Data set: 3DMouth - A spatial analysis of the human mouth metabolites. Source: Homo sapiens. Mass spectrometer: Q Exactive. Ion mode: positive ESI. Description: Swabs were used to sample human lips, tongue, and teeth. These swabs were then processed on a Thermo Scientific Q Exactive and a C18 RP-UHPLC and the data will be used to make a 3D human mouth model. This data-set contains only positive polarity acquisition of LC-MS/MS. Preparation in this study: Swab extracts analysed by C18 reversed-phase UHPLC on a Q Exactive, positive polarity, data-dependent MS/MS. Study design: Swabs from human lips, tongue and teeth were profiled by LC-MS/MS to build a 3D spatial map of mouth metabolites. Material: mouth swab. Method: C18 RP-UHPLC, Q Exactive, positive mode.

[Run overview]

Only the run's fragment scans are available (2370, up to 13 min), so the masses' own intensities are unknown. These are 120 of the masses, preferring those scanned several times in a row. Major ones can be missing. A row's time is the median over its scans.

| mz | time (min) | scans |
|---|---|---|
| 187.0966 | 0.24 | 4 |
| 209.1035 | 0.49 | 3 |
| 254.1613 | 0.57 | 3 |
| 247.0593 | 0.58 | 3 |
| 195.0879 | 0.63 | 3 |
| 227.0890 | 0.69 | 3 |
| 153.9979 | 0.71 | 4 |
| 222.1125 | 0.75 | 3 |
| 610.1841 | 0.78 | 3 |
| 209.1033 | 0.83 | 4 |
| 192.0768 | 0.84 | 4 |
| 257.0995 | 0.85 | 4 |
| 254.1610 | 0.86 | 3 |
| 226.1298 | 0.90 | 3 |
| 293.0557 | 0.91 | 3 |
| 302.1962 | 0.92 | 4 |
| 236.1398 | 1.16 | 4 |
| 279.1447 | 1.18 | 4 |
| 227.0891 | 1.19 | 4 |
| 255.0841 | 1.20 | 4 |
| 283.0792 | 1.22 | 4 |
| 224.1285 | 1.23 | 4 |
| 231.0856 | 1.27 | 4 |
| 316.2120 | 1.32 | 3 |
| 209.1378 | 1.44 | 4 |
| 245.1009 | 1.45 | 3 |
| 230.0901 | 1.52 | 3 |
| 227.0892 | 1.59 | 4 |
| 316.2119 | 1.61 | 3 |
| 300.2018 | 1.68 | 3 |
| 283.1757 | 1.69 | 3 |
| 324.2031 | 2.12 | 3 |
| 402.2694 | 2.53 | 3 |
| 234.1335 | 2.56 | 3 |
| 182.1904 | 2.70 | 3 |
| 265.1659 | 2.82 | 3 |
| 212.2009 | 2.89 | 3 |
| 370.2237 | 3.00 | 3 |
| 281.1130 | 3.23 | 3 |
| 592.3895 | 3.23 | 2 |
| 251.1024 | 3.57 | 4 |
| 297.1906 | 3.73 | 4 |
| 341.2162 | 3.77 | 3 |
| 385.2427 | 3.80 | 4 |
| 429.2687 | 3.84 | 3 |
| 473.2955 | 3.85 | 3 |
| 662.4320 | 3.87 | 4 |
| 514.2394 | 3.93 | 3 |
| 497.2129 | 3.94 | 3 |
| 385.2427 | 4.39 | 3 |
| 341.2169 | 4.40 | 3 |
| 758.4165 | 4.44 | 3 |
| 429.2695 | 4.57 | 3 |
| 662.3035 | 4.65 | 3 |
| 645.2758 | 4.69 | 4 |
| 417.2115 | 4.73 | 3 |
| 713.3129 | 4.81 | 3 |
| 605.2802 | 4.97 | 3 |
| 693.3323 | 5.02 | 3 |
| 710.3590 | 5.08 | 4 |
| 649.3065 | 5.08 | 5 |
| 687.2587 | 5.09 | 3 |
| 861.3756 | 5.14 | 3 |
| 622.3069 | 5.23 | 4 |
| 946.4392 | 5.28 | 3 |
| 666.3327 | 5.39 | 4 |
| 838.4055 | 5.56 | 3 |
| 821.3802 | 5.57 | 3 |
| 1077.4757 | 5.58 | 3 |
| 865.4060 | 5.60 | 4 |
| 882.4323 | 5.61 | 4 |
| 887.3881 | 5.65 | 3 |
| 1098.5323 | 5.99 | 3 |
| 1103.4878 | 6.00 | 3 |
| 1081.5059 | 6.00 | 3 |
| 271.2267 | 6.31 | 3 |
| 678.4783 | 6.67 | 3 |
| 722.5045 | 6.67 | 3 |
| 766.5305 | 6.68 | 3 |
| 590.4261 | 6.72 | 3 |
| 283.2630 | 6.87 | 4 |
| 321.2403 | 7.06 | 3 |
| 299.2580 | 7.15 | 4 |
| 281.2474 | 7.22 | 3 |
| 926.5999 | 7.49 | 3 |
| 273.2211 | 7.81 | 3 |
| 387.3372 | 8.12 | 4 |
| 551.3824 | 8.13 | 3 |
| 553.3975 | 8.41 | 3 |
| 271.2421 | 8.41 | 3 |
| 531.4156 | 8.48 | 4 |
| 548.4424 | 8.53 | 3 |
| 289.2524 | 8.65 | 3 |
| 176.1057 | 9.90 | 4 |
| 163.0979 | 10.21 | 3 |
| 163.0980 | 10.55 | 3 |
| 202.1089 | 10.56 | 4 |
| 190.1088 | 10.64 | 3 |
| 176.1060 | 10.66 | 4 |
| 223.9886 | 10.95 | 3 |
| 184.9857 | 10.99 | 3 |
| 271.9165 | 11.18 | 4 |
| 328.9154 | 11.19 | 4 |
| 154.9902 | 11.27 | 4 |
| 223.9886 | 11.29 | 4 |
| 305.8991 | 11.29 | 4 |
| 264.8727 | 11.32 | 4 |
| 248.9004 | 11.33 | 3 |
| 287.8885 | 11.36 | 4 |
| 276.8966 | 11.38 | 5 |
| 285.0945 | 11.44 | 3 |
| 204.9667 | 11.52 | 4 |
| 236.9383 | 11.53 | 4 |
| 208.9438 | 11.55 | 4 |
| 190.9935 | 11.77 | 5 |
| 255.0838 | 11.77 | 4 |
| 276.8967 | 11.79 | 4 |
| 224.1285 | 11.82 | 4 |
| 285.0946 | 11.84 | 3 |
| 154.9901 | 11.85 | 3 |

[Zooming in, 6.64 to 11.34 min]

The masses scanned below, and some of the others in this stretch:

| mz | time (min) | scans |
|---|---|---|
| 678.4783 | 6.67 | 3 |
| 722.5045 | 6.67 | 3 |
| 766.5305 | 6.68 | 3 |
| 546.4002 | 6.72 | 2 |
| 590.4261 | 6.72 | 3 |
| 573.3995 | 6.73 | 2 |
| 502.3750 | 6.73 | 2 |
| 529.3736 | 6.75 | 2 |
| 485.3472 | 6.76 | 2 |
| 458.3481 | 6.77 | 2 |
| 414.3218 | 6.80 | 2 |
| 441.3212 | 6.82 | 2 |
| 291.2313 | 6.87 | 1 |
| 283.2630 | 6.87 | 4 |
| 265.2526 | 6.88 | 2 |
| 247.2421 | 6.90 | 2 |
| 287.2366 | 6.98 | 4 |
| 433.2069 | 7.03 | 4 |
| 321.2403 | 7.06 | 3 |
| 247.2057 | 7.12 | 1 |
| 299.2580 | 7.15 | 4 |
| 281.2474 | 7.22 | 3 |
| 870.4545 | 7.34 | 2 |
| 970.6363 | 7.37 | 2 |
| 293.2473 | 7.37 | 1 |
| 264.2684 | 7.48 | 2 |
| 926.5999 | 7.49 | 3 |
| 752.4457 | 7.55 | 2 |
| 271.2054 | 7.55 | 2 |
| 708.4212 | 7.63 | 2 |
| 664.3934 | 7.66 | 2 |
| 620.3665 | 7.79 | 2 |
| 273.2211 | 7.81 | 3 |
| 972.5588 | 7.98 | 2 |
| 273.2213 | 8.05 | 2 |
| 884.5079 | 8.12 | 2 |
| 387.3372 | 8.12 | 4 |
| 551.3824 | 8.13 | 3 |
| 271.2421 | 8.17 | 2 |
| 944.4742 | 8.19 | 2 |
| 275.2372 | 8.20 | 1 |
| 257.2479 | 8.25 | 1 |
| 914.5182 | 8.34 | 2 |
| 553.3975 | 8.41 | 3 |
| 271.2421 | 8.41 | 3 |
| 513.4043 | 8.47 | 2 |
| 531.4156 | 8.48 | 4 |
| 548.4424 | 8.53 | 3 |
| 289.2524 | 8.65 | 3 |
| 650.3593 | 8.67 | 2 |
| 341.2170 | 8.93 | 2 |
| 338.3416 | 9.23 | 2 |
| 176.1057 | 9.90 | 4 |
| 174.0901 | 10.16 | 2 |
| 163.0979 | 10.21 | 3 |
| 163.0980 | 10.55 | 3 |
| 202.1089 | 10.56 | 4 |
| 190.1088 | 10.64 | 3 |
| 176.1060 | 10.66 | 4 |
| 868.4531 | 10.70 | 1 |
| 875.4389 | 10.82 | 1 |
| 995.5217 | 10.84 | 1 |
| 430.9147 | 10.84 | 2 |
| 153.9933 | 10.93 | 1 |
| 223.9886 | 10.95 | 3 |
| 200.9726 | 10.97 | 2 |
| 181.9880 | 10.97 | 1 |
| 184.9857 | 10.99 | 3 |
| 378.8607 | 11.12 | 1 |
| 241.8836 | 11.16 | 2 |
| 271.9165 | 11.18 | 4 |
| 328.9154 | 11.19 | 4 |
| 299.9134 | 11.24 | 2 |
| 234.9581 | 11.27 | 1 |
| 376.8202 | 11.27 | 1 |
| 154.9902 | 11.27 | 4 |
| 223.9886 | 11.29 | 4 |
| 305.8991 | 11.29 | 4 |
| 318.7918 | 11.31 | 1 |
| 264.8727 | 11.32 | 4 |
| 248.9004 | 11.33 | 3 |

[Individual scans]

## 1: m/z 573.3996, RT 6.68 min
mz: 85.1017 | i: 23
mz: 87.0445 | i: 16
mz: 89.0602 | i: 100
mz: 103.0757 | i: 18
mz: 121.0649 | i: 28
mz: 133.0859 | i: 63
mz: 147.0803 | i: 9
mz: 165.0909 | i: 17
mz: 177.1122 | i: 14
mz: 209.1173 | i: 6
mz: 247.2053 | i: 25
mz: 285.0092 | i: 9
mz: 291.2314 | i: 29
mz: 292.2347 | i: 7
[M+H]+ of C31H56O9; a weak lead is CCCCCCCCCc1ccc(OCCOCCOCCOCCOCCOCCOCCOCCO)cc1 or something close to it. Class: Phenol ethers.
Chance of each structure for C31H56O9 [M+H]+:
CCCCCCCCCc1ccc(OCCOCCOCCOCCOCCOCCOCCOCCO)cc1, p=0.25
CCCCCCC(C)(C)c1ccc(OCCOCCOCCOCCOCCOCCOCCOCCO)cc1, p=0.06
CCC(C)CCC(CC)c1ccc(OCCOCCOCCOCCOCCOCCOCCOCCO)cc1, p=0.03
something else, p=0.66
Peak formulas, by exact mass:
291.2314 C19H31O2+
247.2053 C17H27O+
209.1173 C12H17O3+
165.0909 C10H13O2+
147.0803 C10H11O+
121.0649 C8H9O+
103.0757 C5H11O2+
87.0445 C4H7O2+
85.1017 C6H13+

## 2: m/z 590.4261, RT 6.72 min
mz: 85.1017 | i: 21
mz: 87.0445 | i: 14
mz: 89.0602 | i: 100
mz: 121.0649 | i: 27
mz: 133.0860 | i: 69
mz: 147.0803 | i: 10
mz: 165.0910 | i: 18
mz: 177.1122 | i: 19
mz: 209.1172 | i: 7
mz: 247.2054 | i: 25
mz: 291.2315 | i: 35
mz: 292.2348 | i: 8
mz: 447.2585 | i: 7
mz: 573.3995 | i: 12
Comes out with scan 1, and the two masses fit one molecule, C31H56O9, as [M+H]+ there and [M+NH4]+ here. [M+NH4]+ of C31H56O9; a weak lead is CCCCCCCCCc1ccc(OCCOCCOCCOCCOCCOCCOCCOCCO)cc1 or something close to it. Class: Phenol ethers.
Chance of each structure for C31H56O9 [M+NH4]+:
CCCCCCCCCc1ccc(OCCOCCOCCOCCOCCOCCOCCOCCO)cc1, p=0.30
CCCCCCC(C)(C)c1ccc(OCCOCCOCCOCCOCCOCCOCCOCCO)cc1, p=0.20
something else, p=0.50
Peak formulas, by exact mass:
573.3995 C31H57O9+
447.2585 C22H39O9+
291.2315 C19H31O2+
247.2054 C17H27O+
209.1172 C12H17O3+
165.0910 C10H13O2+
147.0803 C10H11O+
121.0649 C8H9O+
87.0445 C4H7O2+
85.1017 C6H13+

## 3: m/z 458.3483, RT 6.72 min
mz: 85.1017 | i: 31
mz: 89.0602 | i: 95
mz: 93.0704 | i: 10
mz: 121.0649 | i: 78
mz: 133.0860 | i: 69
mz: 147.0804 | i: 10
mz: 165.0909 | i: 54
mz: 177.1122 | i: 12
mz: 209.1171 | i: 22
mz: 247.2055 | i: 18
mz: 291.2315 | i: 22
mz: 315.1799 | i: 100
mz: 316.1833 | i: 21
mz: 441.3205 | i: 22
Likely formula C25H44O6 ([M+NH4]+, ion C25H48NO6+).
Chance of each structure for C25H44O6 [M+NH4]+:
CCCCCCC(C)(C)c1ccc(OCCOCCOCCOCCOCCO)cc1, p=0.28
CCCCCCCCCc1ccc(OCCOCCOCCOCCOCCO)cc1, p=0.14
something else, p=0.58
Peak formulas, by exact mass:
441.3205 C25H45O6+
315.1799 C16H27O6+
247.2055 C17H27O+
209.1171 C12H17O3+
165.0909 C10H13O2+
147.0804 C10H11O+
121.0649 C8H9O+
93.0704 C7H9+
85.1017 C6H13+

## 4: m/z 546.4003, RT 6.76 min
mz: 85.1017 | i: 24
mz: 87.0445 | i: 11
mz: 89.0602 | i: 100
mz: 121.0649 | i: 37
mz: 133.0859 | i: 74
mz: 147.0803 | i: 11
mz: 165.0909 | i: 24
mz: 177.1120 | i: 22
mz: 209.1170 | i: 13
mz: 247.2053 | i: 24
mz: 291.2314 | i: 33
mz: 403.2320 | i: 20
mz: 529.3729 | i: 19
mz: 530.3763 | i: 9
[M+NH4]+ of C29H52O8; a weak lead is CCCCCCCCCc1ccc(OCCOCCOCCOCCOCCOCCOCCO)cc1 or something close to it.
Chance of each structure for C29H52O8 [M+NH4]+:
CCCCCCCCCc1ccc(OCCOCCOCCOCCOCCOCCOCCO)cc1, p=0.22
CCCCCCC(C)(C)c1ccc(OCCOCCOCCOCCOCCOCCOCCO)cc1, p=0.18
something else, p=0.60
Peak formulas, by exact mass:
529.3729 C29H53O8+
403.2320 C20H35O8+
291.2314 C19H31O2+
247.2053 C17H27O+
209.1170 C12H17O3+
165.0909 C10H13O2+
147.0803 C10H11O+
121.0649 C8H9O+
87.0445 C4H7O2+
85.1017 C6H13+

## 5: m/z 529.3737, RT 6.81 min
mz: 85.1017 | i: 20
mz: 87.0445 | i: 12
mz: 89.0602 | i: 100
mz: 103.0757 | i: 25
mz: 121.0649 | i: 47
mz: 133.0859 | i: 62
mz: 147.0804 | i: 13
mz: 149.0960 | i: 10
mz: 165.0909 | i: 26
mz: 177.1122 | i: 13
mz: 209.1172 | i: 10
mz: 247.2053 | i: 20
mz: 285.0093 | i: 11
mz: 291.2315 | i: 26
Elutes with scan 4, and the two masses fit one molecule, C29H52O8, as [M+NH4]+ there and [M+H]+ here. So this ion is probably C29H53O8+.
Chance of each structure for C29H52O8 [M+H]+:
CCCCCCCCCc1ccc(OCCOCCOCCOCCOCCOCCOCCO)cc1, p=0.22
CCCCCCC(C)(C)c1ccc(OCCOCCOCCOCCOCCOCCOCCO)cc1, p=0.15
something else, p=0.63
Peak formulas, by exact mass:
291.2315 C19H31O2+
247.2053 C17H27O+
209.1172 C12H17O3+
165.0909 C10H13O2+
149.0960 C10H13O+
147.0804 C10H11O+
121.0649 C8H9O+
103.0757 C5H11O2+
87.0445 C4H7O2+
85.1017 C6H13+

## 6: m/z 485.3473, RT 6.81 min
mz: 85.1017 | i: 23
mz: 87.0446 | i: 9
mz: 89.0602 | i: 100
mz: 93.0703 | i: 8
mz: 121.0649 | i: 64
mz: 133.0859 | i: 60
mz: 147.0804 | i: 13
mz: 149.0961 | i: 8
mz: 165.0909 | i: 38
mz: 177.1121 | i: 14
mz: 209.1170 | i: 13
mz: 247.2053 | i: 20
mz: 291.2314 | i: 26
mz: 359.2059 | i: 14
[M+H]+ of C27H48O7; a weak lead is CCCCCCCCCc1ccc(OCCOCCOCCOCCOCCOCCO)cc1 or something close to it.
Chance of each structure for C27H48O7 [M+H]+:
CCCCCCCCCc1ccc(OCCOCCOCCOCCOCCOCCO)cc1, p=0.12
CCCCCCC(C)(C)c1ccc(OCCOCCOCCOCCOCCOCCO)cc1, p=0.12
something else, p=0.76
Peak formulas, by exact mass:
359.2059 C18H31O7+
291.2314 C19H31O2+
247.2053 C17H27O+
209.1170 C12H17O3+
165.0909 C10H13O2+
149.0961 C10H13O+
147.0804 C10H11O+
121.0649 C8H9O+
93.0703 C7H9+
87.0446 C4H7O2+
85.1017 C6H13+

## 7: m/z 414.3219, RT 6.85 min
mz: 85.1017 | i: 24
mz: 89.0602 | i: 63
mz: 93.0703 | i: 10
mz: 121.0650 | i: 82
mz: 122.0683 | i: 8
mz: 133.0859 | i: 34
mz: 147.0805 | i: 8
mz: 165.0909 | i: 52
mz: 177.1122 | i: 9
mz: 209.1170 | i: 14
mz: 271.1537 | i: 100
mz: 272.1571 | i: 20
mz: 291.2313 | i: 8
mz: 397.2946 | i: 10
Likely formula C23H40O5 ([M+NH4]+, ion C23H44NO5+).
Peak formulas, by exact mass:
397.2946 C23H41O5+
271.1537 C14H23O5+
209.1170 C12H17O3+
165.0909 C10H13O2+
147.0805 C10H11O+
121.0650 C8H9O+
93.0703 C7H9+
85.1017 C6H13+

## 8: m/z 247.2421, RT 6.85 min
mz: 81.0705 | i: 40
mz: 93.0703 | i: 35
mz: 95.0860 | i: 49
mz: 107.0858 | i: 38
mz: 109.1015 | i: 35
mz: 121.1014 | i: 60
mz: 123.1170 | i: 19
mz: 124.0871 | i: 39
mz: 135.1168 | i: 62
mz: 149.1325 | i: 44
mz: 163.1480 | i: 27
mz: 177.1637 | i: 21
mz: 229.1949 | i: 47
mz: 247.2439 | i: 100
Composition C18H31+; not identified further.
Peak formulas, by exact mass:
247.2439 C18H31+ (precursor)
177.1637 C13H21+
163.1480 C12H19+
149.1325 C11H17+
135.1168 C10H15+
123.1170 C9H15+
121.1014 C9H13+
109.1015 C8H13+
107.0858 C8H11+
95.0860 C7H11+
93.0703 C7H9+
81.0705 C6H9+

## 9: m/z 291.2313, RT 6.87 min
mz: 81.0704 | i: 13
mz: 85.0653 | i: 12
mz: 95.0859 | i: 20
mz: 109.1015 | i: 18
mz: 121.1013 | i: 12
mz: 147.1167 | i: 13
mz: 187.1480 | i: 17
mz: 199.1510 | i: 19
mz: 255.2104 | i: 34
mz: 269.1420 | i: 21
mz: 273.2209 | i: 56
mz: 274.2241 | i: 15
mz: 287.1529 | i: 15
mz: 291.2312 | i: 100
Composition C19H31O2+; not identified further.
Peak formulas, by exact mass:
291.2312 C19H31O2+ (precursor)
273.2209 C19H29O+
255.2104 C19H27+
187.1480 C14H19+
147.1167 C11H15+
121.1013 C9H13+
109.1015 C8H13+
95.0859 C7H11+
85.0653 C5H9O+
81.0704 C6H9+

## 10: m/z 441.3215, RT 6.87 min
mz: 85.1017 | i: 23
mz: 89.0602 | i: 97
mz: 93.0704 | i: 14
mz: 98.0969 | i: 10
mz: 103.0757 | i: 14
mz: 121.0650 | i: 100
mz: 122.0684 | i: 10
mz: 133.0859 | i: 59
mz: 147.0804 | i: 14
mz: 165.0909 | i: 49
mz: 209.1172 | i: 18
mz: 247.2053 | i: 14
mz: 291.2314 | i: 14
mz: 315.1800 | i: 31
Elutes with scan 3, and the two masses fit one molecule, C25H44O6, as [M+NH4]+ there and [M+H]+ here. That would make the ion C25H45O6+.
Chance of each structure for C25H44O6 [M+H]+:
CCCCCCC(C)(C)c1ccc(OCCOCCOCCOCCOCCO)cc1, p=0.23
CCCCCCCCCc1ccc(OCCOCCOCCOCCOCCO)cc1, p=0.22
something else, p=0.55
Peak formulas, by exact mass:
315.1800 C16H27O6+
291.2314 C19H31O2+
247.2053 C17H27O+
209.1172 C12H17O3+
165.0909 C10H13O2+
147.0804 C10H11O+
121.0650 C8H9O+
103.0757 C5H11O2+
93.0704 C7H9+
85.1017 C6H13+

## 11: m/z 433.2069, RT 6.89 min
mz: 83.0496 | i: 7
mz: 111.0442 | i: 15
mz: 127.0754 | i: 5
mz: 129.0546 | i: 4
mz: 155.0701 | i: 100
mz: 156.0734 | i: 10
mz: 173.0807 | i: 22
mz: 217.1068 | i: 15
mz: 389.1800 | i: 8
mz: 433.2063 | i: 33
[M+H]+ of C20H32O10; best candidate, uncertain: 1,4,7,14,17,20-hexaoxacyclohexacosane-8,13,21,26-tetrone, O=C1CCCCC(=O)OCCOCCOC(=O)CCCCC(=O)OCCOCCO1.
Chance of each structure for C20H32O10 [M+H]+:
1,4,7,14,17,20-hexaoxacyclohexacosane-8,13,21,26-tetrone, O=C1CCCCC(=O)OCCOCCOC(=O)CCCCC(=O)OCCOCCO1, p=0.67
something else, p=0.33
Peak formulas, by exact mass:
433.2063 C20H33O10+ (precursor)
389.1800 C18H29O9+
217.1068 C10H17O5+
173.0807 C8H13O4+
129.0546 C6H9O3+
127.0754 C7H11O2+
111.0442 C6H7O2+
83.0496 C5H7O+

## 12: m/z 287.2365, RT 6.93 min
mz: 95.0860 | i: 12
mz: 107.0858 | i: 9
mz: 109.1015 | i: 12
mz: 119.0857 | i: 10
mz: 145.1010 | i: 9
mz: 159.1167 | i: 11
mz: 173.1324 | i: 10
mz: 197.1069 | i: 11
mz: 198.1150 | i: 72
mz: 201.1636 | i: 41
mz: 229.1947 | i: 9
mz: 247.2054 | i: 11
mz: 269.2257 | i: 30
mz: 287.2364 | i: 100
Composition C20H31O+; not identified further.
Peak formulas, by exact mass:
287.2364 C20H31O+ (precursor)
269.2257 C20H29+
247.2054 C17H27O+
229.1947 C17H25+
201.1636 C15H21+
173.1324 C13H17+
159.1167 C12H15+
145.1010 C11H13+
119.0857 C9H11+
109.1015 C8H13+
107.0858 C8H11+
95.0860 C7H11+

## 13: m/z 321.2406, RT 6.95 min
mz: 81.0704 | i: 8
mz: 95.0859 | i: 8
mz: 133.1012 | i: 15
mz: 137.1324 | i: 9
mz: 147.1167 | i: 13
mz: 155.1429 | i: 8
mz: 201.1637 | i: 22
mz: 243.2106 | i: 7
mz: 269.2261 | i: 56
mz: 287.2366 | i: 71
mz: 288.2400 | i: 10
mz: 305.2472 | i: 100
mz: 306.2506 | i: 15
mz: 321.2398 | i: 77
Tentative composition C18H34NaO3+.

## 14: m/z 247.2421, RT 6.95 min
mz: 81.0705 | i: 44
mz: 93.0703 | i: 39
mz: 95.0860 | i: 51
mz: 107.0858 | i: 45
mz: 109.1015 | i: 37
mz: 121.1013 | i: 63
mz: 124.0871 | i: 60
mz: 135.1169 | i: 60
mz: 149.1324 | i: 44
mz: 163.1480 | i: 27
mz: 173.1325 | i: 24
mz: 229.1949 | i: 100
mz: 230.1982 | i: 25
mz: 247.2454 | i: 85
Composition C18H31+; not identified further.
Peak formulas, by exact mass:
247.2454 C18H31+ (precursor)
163.1480 C12H19+
149.1324 C11H17+
135.1169 C10H15+
121.1013 C9H13+
109.1015 C8H13+
107.0858 C8H11+
95.0860 C7H11+
93.0703 C7H9+
81.0705 C6H9+

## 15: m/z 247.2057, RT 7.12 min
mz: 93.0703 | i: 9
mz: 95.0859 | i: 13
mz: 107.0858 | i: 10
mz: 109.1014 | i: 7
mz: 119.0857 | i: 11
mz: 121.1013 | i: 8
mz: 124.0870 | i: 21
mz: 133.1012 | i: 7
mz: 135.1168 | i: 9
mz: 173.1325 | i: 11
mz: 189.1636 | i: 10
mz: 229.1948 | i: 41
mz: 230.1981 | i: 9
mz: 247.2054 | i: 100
Composition C17H27O+; not identified further. Possibly formed in the source.
Peak formulas, by exact mass:
247.2054 C17H27O+ (precursor)
229.1948 C17H25+
189.1636 C14H21+
173.1325 C13H17+
135.1168 C10H15+
121.1013 C9H13+
119.0857 C9H11+
109.1014 C8H13+
107.0858 C8H11+
95.0859 C7H11+
93.0703 C7H9+

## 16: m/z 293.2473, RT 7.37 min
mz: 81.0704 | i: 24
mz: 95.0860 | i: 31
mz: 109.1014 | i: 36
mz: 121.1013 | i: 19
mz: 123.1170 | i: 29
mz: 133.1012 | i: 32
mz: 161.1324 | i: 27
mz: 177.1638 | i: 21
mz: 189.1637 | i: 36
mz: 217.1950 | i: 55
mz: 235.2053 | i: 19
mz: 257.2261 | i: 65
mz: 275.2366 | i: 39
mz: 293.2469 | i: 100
Likely formula C19H32O2 ([M+H]+, ion C19H33O2+).
Chance of each structure for C19H32O2 [M+H]+:
Androstane-3,17-diol, CC12CCC3C(CCC4CC(O)CCC43C)C1CCC2O, p=0.08
CC12CCC(O)CC1CC1C2CCC2(C)C1CCC2(C)O, p=0.08
CC12CCC3C(CCC4CC(O)CCC43C)C1CC(O)C2, p=0.06
CC(=O)CC1(C)CCC2C(CCC3CC(O)CCC32C)C1, p=0.03
something else, p=0.75
Peak formulas, by exact mass:
293.2469 C19H33O2+ (precursor)
275.2366 C19H31O+
257.2261 C19H29+
235.2053 C16H27O+
217.1950 C16H25+
189.1637 C14H21+
177.1638 C13H21+
161.1324 C12H17+
123.1170 C9H15+
121.1013 C9H13+
109.1014 C8H13+
95.0860 C7H11+
81.0704 C6H9+

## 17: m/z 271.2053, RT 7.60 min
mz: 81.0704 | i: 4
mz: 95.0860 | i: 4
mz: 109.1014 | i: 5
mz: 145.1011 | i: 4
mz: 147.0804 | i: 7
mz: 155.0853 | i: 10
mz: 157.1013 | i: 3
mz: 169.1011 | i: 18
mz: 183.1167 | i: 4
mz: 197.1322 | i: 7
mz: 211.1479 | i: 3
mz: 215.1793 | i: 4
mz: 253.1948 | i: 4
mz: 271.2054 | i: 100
Precursor ion composition C19H27O+; no structure assigned.
Peak formulas, by exact mass:
271.2054 C19H27O+ (precursor)
253.1948 C19H25+
215.1793 C16H23+
211.1479 C16H19+
197.1322 C15H17+
183.1167 C14H15+
169.1011 C13H13+
157.1013 C12H13+
155.0853 C12H11+
147.0804 C10H11O+
145.1011 C11H13+
109.1014 C8H13+
95.0860 C7H11+
81.0704 C6H9+

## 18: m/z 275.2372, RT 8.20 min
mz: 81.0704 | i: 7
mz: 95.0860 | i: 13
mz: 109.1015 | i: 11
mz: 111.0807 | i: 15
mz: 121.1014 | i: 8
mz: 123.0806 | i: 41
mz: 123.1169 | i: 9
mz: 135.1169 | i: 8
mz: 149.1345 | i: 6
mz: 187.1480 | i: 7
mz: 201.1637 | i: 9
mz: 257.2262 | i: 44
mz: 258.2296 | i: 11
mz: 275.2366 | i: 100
Likely formula C19H30O ([M+H]+, ion C19H31O+).
Chance of each structure for C19H30O [M+H]+:
CC1(C)CCCC2(C)C1CCC1CC3CC12CCC3=O, p=0.11
CC1=CC(=O)C2CCC3C(C)(C)CCCC3(C)C2CC1, p=0.04
something else, p=0.85
Peak formulas, by exact mass:
275.2366 C19H31O+ (precursor)
257.2262 C19H29+
201.1637 C15H21+
187.1480 C14H19+
135.1169 C10H15+
123.1169 C9H15+
123.0806 C8H11O+
121.1014 C9H13+
111.0807 C7H11O+
109.1015 C8H13+
95.0860 C7H11+
81.0704 C6H9+

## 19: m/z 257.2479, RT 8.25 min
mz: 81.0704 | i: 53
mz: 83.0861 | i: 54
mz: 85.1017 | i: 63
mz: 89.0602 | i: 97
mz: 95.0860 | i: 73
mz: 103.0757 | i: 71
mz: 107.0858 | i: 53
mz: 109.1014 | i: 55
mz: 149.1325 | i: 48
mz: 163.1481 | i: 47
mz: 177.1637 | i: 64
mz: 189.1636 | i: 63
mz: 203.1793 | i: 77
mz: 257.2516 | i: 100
Fragments with one fitting formula: 103.0757 C5H11O2+, 89.0602 C4H9O2+, 85.1017 C6H13+, 83.0861 C6H11+.

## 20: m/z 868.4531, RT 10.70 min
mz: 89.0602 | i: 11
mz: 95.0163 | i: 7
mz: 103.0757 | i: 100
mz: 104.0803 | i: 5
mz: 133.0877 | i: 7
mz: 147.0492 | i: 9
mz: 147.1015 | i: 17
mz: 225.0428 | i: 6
Fragments with one fitting formula: 103.0757 C5H11O2+, 89.0602 C4H9O2+.

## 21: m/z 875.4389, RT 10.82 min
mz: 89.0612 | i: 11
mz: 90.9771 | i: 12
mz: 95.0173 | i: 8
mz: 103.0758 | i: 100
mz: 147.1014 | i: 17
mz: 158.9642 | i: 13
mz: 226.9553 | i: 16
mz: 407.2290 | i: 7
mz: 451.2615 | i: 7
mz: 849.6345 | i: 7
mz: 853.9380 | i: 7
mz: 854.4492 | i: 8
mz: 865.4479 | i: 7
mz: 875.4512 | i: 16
Tentative composition C44H68NaO16+.
Peak formulas, by exact mass:
875.4512 C44H68NaO16+ (precursor)
407.2290 C19H35O9+
147.1014 C7H15O3+
103.0758 C5H11O2+

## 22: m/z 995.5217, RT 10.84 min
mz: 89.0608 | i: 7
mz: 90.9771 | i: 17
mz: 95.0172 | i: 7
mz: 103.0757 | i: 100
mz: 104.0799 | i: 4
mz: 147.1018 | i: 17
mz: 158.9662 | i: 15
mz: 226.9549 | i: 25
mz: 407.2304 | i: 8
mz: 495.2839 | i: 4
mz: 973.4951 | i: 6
Fragments with one fitting formula: 103.0757 C5H11O2+, 89.0608 C4H9O2+.

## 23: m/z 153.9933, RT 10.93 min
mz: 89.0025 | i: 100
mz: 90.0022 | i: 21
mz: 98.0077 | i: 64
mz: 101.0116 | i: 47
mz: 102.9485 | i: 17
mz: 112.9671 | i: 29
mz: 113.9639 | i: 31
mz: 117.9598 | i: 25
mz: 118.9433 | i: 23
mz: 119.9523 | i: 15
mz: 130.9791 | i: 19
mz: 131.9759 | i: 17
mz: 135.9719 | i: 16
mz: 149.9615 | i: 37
Reads as inorganic or metal-containing ion.

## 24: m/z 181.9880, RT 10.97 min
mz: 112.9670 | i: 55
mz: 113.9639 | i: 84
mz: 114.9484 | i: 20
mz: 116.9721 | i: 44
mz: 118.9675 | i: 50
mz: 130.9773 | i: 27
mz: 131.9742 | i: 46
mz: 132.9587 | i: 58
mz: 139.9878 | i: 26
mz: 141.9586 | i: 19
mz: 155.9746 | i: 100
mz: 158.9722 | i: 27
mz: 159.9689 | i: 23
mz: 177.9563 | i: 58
Reads as inorganic or metal-containing ion.

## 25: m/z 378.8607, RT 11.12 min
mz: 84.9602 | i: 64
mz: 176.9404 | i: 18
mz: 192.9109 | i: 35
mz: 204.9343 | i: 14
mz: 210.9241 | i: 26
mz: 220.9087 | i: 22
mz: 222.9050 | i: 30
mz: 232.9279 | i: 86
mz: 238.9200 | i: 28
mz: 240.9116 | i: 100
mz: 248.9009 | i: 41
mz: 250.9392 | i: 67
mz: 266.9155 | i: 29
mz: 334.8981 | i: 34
Reads as inorganic or metal-containing ion.

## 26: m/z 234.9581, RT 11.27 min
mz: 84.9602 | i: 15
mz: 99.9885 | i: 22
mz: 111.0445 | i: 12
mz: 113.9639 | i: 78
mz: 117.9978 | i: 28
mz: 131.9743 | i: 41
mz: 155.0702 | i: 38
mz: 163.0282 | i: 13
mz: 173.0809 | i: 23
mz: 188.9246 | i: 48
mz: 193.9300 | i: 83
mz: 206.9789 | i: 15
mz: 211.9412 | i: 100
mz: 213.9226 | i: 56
Reads as inorganic or metal-containing ion.

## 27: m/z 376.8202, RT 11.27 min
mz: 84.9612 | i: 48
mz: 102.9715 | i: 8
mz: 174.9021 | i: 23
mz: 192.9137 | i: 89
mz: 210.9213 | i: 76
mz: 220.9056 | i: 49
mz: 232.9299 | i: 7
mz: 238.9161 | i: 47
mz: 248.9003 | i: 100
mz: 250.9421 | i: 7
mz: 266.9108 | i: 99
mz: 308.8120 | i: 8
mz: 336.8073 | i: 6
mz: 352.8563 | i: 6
Reads as inorganic or metal-containing ion.

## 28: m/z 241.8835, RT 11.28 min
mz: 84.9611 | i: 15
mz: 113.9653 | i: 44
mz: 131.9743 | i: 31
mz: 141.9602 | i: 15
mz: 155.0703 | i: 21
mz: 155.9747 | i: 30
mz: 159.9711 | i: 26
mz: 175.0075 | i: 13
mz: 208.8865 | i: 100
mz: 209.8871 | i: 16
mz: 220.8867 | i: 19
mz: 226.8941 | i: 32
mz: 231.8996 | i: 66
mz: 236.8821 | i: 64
Reads as inorganic or metal-containing ion.

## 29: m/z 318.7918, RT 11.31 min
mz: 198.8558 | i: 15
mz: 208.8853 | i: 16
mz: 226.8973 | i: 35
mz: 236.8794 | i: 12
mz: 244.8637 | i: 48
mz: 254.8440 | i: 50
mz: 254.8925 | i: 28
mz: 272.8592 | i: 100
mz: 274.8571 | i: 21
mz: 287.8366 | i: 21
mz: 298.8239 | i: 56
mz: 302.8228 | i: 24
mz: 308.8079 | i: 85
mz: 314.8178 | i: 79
Reads as inorganic or metal-containing ion.

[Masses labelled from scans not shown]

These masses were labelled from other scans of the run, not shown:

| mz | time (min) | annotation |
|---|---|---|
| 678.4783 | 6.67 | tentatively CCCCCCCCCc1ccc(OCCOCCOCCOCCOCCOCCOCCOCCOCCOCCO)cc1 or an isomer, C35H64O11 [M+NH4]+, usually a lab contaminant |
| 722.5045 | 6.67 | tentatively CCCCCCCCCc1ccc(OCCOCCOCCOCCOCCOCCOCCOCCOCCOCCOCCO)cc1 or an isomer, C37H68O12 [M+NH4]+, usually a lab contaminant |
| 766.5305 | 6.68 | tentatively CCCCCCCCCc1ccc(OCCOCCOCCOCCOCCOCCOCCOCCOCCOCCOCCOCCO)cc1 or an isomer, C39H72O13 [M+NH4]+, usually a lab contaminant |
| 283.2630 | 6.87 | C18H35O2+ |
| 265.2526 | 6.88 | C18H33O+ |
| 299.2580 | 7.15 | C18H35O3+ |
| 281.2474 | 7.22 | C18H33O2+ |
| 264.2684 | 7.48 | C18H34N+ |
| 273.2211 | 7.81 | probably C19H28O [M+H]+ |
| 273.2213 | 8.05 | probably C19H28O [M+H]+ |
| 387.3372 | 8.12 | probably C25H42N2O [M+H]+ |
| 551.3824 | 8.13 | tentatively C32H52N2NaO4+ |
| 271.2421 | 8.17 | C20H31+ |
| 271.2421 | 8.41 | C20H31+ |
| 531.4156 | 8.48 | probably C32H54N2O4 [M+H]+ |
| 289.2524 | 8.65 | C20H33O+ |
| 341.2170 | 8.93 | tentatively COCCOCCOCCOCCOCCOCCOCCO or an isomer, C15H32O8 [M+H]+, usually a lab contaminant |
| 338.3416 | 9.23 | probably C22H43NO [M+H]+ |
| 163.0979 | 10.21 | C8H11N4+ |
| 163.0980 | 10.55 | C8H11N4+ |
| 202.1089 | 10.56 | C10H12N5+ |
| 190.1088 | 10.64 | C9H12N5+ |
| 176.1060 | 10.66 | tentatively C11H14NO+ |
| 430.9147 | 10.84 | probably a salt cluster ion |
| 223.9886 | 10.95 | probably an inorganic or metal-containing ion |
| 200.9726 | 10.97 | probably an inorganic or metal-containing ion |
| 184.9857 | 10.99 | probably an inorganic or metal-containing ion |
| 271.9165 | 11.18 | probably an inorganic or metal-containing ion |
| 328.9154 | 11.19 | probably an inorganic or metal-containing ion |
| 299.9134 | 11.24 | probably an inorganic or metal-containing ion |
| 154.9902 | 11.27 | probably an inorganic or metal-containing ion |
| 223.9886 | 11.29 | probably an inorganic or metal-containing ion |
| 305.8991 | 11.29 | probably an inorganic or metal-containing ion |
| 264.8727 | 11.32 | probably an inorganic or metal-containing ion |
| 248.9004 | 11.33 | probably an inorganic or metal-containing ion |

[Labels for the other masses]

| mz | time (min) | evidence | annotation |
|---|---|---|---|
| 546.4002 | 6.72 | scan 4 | tentatively CCCCCCCCCc1ccc(OCCOCCOCCOCCOCCOCCOCCO)cc1 or an isomer, C29H52O8 [M+NH4]+, usually a lab contaminant |
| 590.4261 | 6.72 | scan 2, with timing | probably [M+NH4]+ of the molecule that gives 573.3995 (tentatively CCCCCCCCCc1ccc(OCCOCCOCCOCCOCCOCCOCCOCCO)cc1 or an isomer), usually a lab contaminant |
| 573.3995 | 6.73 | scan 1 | tentatively CCCCCCCCCc1ccc(OCCOCCOCCOCCOCCOCCOCCOCCO)cc1 or an isomer, C31H56O9 [M+H]+, usually a lab contaminant |
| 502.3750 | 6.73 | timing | probably [M+NH4]+ of the molecule that gives 485.3472 (tentatively CCCCCCCCCc1ccc(OCCOCCOCCOCCOCCOCCO)cc1 or an isomer), usually a lab contaminant |
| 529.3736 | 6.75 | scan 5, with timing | probably [M+H]+ of the molecule that gives 546.4002 (tentatively CCCCCCCCCc1ccc(OCCOCCOCCOCCOCCOCCOCCO)cc1 or an isomer), usually a lab contaminant |
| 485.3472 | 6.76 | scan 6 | tentatively CCCCCCCCCc1ccc(OCCOCCOCCOCCOCCOCCO)cc1 or an isomer, C27H48O7 [M+H]+, usually a lab contaminant |
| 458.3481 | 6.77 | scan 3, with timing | probably [M+NH4]+ of the molecule that gives 441.3212 (C25H44O6), in a PEG-type series, so probably a contaminant |
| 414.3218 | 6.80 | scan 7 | probably C23H40O5 [M+NH4]+, in a PEG-type series, so probably a contaminant |
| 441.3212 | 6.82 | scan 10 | probably C25H44O6 [M+H]+, in a PEG-type series, so probably a contaminant |
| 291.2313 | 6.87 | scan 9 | C19H31O2+ |
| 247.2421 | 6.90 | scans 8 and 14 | C18H31+ |
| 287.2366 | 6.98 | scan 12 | C20H31O+ |
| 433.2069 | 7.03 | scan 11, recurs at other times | tentatively 1,4,7,14,17,20-hexaoxacyclohexacosane-8,13,21,26-tetrone, C20H32O10 [M+H]+, usually a lab contaminant (perhaps background, or a peak's tail) |
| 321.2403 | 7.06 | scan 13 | tentatively C18H34NaO3+ |
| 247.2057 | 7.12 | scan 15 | C17H27O+ |
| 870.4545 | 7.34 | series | probably an ethoxylated polymer, one of a series with steps of C2H4O |
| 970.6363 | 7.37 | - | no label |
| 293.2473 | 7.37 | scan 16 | probably C19H32O2 [M+H]+ |
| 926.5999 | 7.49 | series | probably an ethoxylated polymer, one of a series with steps of C2H4O |
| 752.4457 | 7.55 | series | probably an ethoxylated polymer, one of a series with steps of C2H4O |
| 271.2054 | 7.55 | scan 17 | C19H27O+ |
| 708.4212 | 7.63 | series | probably an ethoxylated polymer, one of a series with steps of C2H4O |
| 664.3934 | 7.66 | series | probably an ethoxylated polymer, one of a series with steps of C2H4O |
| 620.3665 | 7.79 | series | probably an ethoxylated polymer, one of a series with steps of C2H4O |
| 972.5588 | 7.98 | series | probably an ethoxylated polymer, one of a series with steps of C2H4O |
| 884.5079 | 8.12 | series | probably an ethoxylated polymer, one of a series with steps of C2H4O |
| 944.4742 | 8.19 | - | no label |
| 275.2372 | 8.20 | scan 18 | probably C19H30O [M+H]+ |
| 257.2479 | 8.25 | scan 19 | no label |
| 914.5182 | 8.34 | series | probably an ethoxylated polymer, one of a series with steps of C2H4O |
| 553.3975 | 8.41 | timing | probably [M+Na]+ of the molecule that gives 531.4156 (C32H54N2O4) |
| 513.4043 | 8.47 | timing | probably [M+H-H2O]+ of the molecule that gives 531.4156 (C32H54N2O4) |
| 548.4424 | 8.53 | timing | probably [M+NH4]+ of the molecule that gives 531.4156 (C32H54N2O4) |
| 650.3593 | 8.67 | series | probably an ethoxylated polymer, one of a series with steps of C2H4O |
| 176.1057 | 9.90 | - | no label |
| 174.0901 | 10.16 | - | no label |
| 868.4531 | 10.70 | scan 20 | no label |
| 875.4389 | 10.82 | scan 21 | tentatively C44H68NaO16+ |
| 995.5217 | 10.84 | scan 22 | no label |
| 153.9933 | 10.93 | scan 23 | probably an inorganic or metal-containing ion |
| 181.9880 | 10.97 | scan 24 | probably an inorganic or metal-containing ion |
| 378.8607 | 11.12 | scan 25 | probably an inorganic or metal-containing ion |
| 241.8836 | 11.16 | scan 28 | probably an inorganic or metal-containing ion |
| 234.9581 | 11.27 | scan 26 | probably an inorganic or metal-containing ion |
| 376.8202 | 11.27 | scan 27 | probably an inorganic or metal-containing ion |
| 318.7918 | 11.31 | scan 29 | probably an inorganic or metal-containing ion |

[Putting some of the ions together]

- At 6.72 min, 2 masses probably come from one molecule, tentatively CCCCCCCCCc1ccc(OCCOCCOCCOCCOCCOCCOCCO)cc1 or an isomer (C29H52O8), usually a lab contaminant: 546.4002 [M+NH4]+ and 529.3736 [M+H]+.
- At 6.73 min, 2 masses probably come from one molecule, tentatively CCCCCCCCCc1ccc(OCCOCCOCCOCCOCCOCCOCCOCCO)cc1 or an isomer (C31H56O9), usually a lab contaminant: 573.3995 [M+H]+ and 590.4261 [M+NH4]+.
- At 6.76 min, 2 masses probably come from one molecule, tentatively CCCCCCCCCc1ccc(OCCOCCOCCOCCOCCOCCO)cc1 or an isomer (C27H48O7), usually a lab contaminant: 485.3472 [M+H]+ and 502.3750 [M+NH4]+.
- At 6.82 min, 2 masses probably come from one molecule, C25H44O6, in a PEG-type series, so probably a contaminant: 441.3212 [M+H]+ and 458.3481 [M+NH4]+.
- At 8.48 min, 4 masses probably come from one molecule, C32H54N2O4: 531.4156 [M+H]+, 553.3975 [M+Na]+, 548.4424 [M+NH4]+ and 513.4043 [M+H-H2O]+.